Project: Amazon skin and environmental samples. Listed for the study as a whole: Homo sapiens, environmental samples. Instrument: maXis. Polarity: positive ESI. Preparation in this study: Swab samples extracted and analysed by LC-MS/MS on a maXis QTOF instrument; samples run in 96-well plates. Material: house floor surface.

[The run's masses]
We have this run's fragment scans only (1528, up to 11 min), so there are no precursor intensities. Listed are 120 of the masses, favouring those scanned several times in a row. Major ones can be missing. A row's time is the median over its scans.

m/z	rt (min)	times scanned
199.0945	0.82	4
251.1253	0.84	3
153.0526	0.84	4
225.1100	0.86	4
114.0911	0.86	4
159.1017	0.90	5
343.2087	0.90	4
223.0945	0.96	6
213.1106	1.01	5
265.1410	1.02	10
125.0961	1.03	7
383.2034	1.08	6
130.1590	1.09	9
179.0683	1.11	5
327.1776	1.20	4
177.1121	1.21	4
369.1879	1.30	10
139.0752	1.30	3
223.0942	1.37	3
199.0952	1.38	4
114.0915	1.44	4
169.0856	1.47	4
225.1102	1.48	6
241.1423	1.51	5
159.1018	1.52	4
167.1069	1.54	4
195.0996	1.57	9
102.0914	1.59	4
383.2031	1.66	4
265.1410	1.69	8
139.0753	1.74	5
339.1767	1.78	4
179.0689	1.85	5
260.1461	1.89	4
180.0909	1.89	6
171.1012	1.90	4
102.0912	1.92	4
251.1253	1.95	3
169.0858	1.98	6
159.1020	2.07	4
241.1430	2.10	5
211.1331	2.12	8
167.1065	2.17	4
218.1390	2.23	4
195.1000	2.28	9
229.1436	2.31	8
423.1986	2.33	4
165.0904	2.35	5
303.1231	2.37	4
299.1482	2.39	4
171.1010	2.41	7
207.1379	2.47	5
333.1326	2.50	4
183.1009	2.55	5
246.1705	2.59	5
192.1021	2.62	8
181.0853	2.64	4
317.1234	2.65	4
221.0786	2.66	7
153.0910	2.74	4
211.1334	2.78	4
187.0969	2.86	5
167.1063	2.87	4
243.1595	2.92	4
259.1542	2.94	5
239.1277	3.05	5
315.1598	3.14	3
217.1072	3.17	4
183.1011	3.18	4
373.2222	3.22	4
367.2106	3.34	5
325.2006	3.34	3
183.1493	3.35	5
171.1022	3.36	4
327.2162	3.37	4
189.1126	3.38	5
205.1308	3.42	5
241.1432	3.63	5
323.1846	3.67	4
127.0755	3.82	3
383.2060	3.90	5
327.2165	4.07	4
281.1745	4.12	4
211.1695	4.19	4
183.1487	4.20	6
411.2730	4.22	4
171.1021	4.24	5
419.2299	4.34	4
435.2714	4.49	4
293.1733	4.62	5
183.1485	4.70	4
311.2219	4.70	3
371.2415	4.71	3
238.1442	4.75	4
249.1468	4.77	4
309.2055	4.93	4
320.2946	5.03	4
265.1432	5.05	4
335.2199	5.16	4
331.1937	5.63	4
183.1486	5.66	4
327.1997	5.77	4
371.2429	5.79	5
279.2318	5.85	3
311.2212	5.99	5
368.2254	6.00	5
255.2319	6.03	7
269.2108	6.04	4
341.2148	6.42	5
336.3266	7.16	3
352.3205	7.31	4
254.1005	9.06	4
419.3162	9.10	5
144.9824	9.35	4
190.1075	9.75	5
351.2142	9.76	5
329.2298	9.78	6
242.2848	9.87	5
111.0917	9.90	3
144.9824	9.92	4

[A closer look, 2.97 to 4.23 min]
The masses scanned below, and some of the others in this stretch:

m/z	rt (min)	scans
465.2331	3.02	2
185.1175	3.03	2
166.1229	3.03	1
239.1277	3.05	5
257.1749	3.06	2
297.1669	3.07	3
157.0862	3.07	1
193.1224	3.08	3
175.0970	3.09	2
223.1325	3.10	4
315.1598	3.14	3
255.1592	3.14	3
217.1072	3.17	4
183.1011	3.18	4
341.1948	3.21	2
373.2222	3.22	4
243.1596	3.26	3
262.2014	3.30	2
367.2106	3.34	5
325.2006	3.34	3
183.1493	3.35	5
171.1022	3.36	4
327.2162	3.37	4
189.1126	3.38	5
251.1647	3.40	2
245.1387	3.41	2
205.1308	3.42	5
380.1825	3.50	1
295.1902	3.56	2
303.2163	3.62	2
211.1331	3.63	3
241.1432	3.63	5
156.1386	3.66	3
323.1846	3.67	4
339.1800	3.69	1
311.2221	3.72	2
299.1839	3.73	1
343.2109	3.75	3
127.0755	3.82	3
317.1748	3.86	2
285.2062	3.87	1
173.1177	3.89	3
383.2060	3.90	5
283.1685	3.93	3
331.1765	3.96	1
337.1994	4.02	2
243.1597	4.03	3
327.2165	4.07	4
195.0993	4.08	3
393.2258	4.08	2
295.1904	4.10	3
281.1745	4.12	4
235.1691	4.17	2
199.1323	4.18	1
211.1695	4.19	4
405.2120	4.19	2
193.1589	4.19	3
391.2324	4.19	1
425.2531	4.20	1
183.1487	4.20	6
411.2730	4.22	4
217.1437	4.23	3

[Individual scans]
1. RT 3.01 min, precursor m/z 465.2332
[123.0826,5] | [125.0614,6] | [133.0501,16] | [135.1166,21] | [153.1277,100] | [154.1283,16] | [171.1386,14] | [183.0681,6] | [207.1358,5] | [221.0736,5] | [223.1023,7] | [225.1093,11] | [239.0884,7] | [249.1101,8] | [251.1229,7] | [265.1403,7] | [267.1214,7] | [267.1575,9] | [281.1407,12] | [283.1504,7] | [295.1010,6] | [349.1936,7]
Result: Tentative composition C21H37O11+. Estimated probability 0.87.
Peaks:
- m/z 133.0501 C5H9O4+
- m/z 135.1166 C10H15+
- m/z 153.1277 C10H17O+
- m/z 171.1386 C10H19O2+
- m/z 267.1575 C15H23O4+
- m/z 295.1010 C11H19O9+

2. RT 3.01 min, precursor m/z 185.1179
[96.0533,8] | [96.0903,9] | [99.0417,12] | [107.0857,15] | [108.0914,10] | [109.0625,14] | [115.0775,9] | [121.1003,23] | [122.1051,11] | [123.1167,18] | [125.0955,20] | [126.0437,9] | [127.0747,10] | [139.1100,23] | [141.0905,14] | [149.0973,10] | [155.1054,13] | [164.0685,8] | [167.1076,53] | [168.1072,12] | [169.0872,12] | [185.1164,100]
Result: Likely formula C10H16O3 ([M+H]+, ion C10H17O3+).

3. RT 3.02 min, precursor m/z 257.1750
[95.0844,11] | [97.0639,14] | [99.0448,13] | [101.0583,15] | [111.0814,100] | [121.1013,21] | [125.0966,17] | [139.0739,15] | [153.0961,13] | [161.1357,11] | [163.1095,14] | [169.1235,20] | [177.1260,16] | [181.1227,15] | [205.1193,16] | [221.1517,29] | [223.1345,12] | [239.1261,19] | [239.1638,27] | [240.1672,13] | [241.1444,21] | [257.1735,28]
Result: Tentative composition C14H25O4+. A better scan would help confirm this.

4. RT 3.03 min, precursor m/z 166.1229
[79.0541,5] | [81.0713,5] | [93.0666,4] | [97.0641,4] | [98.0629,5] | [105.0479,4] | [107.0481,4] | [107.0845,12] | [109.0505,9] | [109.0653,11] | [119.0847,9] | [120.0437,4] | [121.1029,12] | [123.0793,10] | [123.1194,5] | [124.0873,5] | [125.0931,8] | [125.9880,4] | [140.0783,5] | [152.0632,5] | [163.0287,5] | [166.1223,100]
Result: Ion formula C10H16NO+; adduct and structure open.

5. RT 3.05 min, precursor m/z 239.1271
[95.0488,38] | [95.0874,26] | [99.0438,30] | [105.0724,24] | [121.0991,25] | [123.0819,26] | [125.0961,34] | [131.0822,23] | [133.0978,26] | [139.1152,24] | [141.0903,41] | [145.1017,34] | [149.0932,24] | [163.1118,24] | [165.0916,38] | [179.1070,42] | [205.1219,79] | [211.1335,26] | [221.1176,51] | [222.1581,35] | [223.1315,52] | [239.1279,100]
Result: Ion formula C13H19O4+; adduct and structure open. A better scan would help confirm this.

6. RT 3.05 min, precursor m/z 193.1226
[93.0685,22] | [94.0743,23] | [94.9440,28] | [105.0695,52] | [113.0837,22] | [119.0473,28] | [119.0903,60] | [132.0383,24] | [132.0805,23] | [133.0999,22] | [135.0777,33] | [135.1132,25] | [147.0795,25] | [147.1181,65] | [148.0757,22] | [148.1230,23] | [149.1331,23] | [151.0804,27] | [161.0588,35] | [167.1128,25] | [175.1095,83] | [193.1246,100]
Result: Losses from the precursor: CO2 to 149.1331, C2H6O to 147.0795. Small ions: 149.1331 C11H17+, 132.0805 C9H10N+, 105.0695 C8H9+. No confident formula. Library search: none.

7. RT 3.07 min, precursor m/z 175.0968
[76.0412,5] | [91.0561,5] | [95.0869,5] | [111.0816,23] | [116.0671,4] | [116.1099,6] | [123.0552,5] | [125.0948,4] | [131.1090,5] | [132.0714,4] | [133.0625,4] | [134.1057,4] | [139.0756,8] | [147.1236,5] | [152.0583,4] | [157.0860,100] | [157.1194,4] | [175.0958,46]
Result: Likely formula C8H14O4 ([M+H]+, ion C8H15O4+). Estimated probability 0.91.
Peaks:
- m/z 139.0756 C8H11O2+ loss of 2 H2O
- m/z 157.0860 C8H13O3+ loss of H2O
- m/z 175.0958 C8H15O4+ precursor

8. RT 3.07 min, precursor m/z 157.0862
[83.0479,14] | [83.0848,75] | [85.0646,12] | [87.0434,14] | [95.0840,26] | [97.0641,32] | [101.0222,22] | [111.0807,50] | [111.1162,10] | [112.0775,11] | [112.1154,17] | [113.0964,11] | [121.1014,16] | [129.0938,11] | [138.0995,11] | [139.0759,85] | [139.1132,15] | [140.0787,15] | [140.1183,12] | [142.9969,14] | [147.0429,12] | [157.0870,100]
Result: Ion formula C8H13O3+; adduct and structure open. Estimated probability 1.00.
Peaks:
- m/z 83.0848 C6H11+ loss of C2H2O3
- m/z 85.0646 C5H9O+ loss of C3H4O2
- m/z 87.0434 C4H7O2+ loss of C4H6O
- m/z 97.0641 C6H9O+ loss of C2H4O2
- m/z 111.0807 C7H11O+ loss of CH2O2
- m/z 113.0964 C7H13O+ loss of CO2
- m/z 139.0759 C8H11O2+ loss of H2O
- m/z 157.0870 C8H13O3+ precursor

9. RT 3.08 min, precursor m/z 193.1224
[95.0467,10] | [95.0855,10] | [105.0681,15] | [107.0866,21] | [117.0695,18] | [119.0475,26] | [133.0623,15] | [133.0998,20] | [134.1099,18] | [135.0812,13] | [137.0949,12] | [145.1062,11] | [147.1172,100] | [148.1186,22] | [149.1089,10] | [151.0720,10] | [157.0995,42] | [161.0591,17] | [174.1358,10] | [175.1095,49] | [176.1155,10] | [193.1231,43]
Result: Likely formula C12H16O2 ([M+H]+, ion C12H17O2+).

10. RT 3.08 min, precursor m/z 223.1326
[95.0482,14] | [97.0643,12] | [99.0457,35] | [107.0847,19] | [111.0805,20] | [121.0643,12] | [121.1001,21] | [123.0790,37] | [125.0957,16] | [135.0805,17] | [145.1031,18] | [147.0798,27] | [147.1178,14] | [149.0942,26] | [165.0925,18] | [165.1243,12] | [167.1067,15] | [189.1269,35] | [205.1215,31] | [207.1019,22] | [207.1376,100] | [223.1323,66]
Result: Likely formula C13H18O3 ([M+H]+, ion C13H19O3+).

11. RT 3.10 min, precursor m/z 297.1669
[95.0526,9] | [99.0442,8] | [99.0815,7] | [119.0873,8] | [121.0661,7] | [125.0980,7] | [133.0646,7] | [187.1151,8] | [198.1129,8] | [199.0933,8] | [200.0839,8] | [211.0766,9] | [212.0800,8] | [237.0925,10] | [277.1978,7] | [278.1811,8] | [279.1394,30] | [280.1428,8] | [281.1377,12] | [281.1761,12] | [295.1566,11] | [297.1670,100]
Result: Tentative composition C14H26NaO5+. Another ion of the same compound would help confirm this.

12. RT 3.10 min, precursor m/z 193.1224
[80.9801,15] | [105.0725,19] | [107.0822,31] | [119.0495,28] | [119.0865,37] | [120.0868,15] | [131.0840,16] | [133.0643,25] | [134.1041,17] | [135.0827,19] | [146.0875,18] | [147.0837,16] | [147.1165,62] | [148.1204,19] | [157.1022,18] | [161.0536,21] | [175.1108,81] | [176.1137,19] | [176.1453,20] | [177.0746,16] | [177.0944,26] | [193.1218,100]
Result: Likely formula C12H16O2 ([M+H]+, ion C12H17O2+).

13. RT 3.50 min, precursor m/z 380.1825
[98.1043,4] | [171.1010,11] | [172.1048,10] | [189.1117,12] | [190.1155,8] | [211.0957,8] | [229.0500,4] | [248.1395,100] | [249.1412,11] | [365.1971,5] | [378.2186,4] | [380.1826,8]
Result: Tentatively CCCCCC(=O)Cc1cnc2ccn(C3OC(CO)C(O)C3O)c(=O)n12 (C18H25N3O6, [M+H]+). A better scan would help confirm this. Estimated probability 0.55.
Structure candidates for C18H25N3O6 [M+H]+, most likely first:
- CCCCCC(=O)Cc1cnc2ccn(C3OC(CO)C(O)C3O)c(=O)n12: 55%
- other: 45%
Peaks:
- m/z 171.1010 C9H15O3+
- m/z 189.1117 C9H17O4+
- m/z 211.0957 C11H15O4+
- m/z 248.1395 C13H18N3O2+
- m/z 380.1826 C18H26N3O6+ precursor

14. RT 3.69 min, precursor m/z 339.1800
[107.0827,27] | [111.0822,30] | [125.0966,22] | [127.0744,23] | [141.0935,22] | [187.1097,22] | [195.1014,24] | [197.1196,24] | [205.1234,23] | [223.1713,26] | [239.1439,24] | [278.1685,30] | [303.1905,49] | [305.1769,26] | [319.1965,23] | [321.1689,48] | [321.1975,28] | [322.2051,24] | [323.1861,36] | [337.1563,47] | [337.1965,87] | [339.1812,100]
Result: Losses from the precursor: H2O to 321.1689. Small ions: 125.0966 C8H13O+. No confident formula. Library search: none.

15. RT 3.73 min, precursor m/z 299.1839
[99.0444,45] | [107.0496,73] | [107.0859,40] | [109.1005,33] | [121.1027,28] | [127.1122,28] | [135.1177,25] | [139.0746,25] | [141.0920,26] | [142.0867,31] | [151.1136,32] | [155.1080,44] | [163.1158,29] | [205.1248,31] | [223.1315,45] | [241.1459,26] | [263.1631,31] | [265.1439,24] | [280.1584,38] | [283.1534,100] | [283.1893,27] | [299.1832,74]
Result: Losses from the precursor: 2 H2O to 263.1631. Small ions: 135.1177 C10H15+, 127.1122 C8H15O+, 109.1005 C8H13+, 107.0859 C8H11+, 107.0496 C7H7O+, 99.0444 C5H7O2+. No confident formula. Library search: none.

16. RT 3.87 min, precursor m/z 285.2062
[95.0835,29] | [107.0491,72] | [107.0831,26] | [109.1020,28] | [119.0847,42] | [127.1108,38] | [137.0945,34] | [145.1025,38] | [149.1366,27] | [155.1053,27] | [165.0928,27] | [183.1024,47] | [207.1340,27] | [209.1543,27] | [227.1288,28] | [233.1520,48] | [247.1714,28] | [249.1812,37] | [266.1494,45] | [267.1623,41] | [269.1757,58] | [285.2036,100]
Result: Small ions: 109.1020 C8H13+. No confident formula. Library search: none.

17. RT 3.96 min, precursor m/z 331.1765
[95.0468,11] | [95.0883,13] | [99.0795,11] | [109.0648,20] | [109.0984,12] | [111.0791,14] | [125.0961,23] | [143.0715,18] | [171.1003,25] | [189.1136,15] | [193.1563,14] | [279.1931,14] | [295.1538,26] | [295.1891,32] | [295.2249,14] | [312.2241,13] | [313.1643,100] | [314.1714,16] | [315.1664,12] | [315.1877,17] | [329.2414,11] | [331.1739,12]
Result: Losses from the precursor: H2O to 313.1643, 2 H2O to 295.1538. No confident formula. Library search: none.

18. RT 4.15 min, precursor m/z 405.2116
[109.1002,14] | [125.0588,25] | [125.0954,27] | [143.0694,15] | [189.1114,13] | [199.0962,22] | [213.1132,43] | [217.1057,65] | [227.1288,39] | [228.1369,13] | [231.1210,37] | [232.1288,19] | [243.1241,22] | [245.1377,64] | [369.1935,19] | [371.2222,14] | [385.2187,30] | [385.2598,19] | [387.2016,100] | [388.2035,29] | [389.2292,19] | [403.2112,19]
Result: Tentative composition C19H33O9+.
Peaks:
- m/z 109.1002 C8H13+
- m/z 125.0588 C7H9O2+
- m/z 125.0954 C8H13O+
- m/z 143.0694 C7H11O3+
- m/z 189.1114 C9H17O4+
- m/z 199.0962 C10H15O4+
- m/z 213.1132 C11H17O4+
- m/z 217.1057 C10H17O5+
- m/z 227.1288 C12H19O4+
- m/z 243.1241 C12H19O5+
- m/z 245.1377 C12H21O5+
- m/z 387.2016 C19H31O8+ loss of H2O

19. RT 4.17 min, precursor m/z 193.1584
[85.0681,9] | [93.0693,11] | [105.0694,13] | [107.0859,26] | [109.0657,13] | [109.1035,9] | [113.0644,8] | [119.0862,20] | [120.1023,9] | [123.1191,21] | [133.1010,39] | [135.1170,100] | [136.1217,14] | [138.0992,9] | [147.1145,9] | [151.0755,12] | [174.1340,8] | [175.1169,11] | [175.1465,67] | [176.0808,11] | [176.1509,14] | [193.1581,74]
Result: Ion formula C13H21O+; adduct and structure open. A better scan would help confirm this. Estimated probability 0.96.
Structure candidates for C13H20O [M+H]+, most likely first:
- Ionone, CC(=O)C=CC1C(C)=CCCC1(C)C: 39%
- 1-(3-methyl-6-prop-1-en-2-ylcyclohex-2-en-1-yl)propan-2-one, C=C(C)C1CCC(C)=CC1CC(C)=O: 5%
- other: 56%
Peaks:
- m/z 93.0693 C7H9+
- m/z 105.0694 C8H9+ loss of C5H12O
- m/z 107.0859 C8H11+ loss of C5H10O
- m/z 109.0657 C7H9O+ loss of C6H12
- m/z 119.0862 C9H11+ loss of C4H10O
- m/z 133.1010 C10H13+ loss of C3H8O
- m/z 135.1170 C10H15+ loss of C3H6O
- m/z 193.1581 C13H21O+ precursor

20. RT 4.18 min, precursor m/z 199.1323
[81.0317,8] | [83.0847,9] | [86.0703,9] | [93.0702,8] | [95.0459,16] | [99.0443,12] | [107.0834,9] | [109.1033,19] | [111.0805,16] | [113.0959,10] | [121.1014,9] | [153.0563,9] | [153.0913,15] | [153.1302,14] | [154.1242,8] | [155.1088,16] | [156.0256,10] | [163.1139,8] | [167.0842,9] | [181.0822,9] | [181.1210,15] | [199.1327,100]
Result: Tentative composition C11H19O3+.

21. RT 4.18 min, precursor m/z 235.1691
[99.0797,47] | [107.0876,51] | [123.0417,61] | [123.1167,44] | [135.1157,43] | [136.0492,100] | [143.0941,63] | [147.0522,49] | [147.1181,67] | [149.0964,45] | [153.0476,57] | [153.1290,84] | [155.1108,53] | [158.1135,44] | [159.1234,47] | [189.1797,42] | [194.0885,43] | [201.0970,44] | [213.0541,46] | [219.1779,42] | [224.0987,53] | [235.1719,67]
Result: Tentative composition C15H23O2+. Some main peaks are unassigned, so the spectrum may be mixed.

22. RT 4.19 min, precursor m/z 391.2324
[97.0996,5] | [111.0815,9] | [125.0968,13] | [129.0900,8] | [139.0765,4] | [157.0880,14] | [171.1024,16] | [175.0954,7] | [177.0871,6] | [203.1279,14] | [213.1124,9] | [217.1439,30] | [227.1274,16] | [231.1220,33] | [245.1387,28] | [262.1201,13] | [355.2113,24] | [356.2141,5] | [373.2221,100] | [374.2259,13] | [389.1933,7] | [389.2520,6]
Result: Tentative composition C19H35O8+.
Peaks:
- m/z 111.0815 C7H11O+
- m/z 125.0968 C8H13O+
- m/z 129.0900 C7H13O2+
- m/z 171.1024 C9H15O3+
- m/z 175.0954 C8H15O4+
- m/z 203.1279 C10H19O4+
- m/z 213.1124 C11H17O4+
- m/z 217.1439 C11H21O4+
- m/z 227.1274 C12H19O4+
- m/z 231.1220 C11H19O5+
- m/z 245.1387 C12H21O5+
- m/z 355.2113 C19H31O6+ loss of 2 H2O
- m/z 373.2221 C19H33O7+ loss of H2O

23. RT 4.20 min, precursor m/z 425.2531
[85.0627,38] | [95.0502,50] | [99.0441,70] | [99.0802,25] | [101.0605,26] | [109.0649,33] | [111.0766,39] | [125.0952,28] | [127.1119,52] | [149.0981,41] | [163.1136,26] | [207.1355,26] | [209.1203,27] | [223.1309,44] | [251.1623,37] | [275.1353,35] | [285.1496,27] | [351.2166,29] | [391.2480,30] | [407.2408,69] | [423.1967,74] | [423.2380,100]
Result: Tentative composition C23H37O7+.

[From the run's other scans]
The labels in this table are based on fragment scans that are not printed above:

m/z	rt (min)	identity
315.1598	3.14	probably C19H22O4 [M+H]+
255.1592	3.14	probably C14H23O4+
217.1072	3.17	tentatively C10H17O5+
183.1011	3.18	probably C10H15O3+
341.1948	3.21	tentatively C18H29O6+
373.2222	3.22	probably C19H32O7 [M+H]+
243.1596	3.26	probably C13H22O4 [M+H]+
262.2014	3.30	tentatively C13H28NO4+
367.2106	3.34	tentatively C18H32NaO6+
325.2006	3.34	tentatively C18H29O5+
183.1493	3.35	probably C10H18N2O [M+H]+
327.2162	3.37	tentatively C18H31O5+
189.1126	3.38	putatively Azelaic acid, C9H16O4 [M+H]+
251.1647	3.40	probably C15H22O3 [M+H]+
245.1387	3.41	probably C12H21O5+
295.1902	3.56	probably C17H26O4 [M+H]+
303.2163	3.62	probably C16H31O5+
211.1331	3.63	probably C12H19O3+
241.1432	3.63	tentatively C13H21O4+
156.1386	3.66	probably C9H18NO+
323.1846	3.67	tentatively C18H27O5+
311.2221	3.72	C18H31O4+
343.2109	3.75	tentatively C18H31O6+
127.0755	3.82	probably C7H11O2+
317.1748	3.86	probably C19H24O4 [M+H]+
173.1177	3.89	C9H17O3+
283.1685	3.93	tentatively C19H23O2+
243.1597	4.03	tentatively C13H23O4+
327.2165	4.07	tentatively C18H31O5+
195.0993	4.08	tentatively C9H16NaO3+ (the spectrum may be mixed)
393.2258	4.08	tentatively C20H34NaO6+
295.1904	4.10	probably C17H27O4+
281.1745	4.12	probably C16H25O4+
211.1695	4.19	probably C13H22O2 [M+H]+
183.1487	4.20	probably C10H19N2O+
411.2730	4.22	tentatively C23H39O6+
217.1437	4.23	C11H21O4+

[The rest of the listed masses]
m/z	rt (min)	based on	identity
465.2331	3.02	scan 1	tentatively C21H37O11+
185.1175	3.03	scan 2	probably C10H16O3 [M+H]+
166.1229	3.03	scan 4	probably C10H16NO+
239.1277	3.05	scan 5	probably C13H19O4+
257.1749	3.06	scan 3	tentatively C14H25O4+
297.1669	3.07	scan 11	tentatively C14H26NaO5+
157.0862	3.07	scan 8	C8H13O3+
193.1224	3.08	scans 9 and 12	probably C12H16O2 [M+H]+
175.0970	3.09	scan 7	probably C8H14O4 [M+H]+
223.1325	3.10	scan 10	probably C13H18O3 [M+H]+
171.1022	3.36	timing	probably [M+H-H2O]+ of the molecule that gives 189.1126 (putatively Azelaic acid)
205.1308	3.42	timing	probably [M+Na]+ of the molecule that gives 183.1493 (C10H18N2O)
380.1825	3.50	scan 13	tentatively CCCCCC(=O)Cc1cnc2ccn(C3OC(CO)C(O)C3O)c(=O)n12, C18H25N3O6 [M+H]+
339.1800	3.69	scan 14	unlabelled
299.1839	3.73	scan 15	unlabelled
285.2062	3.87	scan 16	unlabelled
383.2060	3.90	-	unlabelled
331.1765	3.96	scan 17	unlabelled
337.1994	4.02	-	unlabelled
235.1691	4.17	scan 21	tentatively C15H23O2+ (the spectrum may be mixed)
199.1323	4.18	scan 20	tentatively C11H19O3+
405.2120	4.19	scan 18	tentatively C19H33O9+
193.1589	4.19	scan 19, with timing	probably [M+H-H2O]+ of the molecule that gives 211.1695 (C13H22O2)
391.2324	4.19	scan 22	tentatively C19H35O8+
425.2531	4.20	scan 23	tentatively C23H37O7+

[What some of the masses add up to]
- At 3.35 min, 2 masses probably come from one molecule, C10H18N2O: 183.1493 [M+H]+ and 205.1308 [M+Na]+.
- At 3.38 min, 2 masses probably come from one molecule, putatively Azelaic acid (C9H16O4): 189.1126 [M+H]+ and 171.1022 [M+H-H2O]+.
- At 4.19 min, 2 masses probably come from one molecule, C13H22O2: 211.1695 [M+H]+ and 193.1589 [M+H-H2O]+.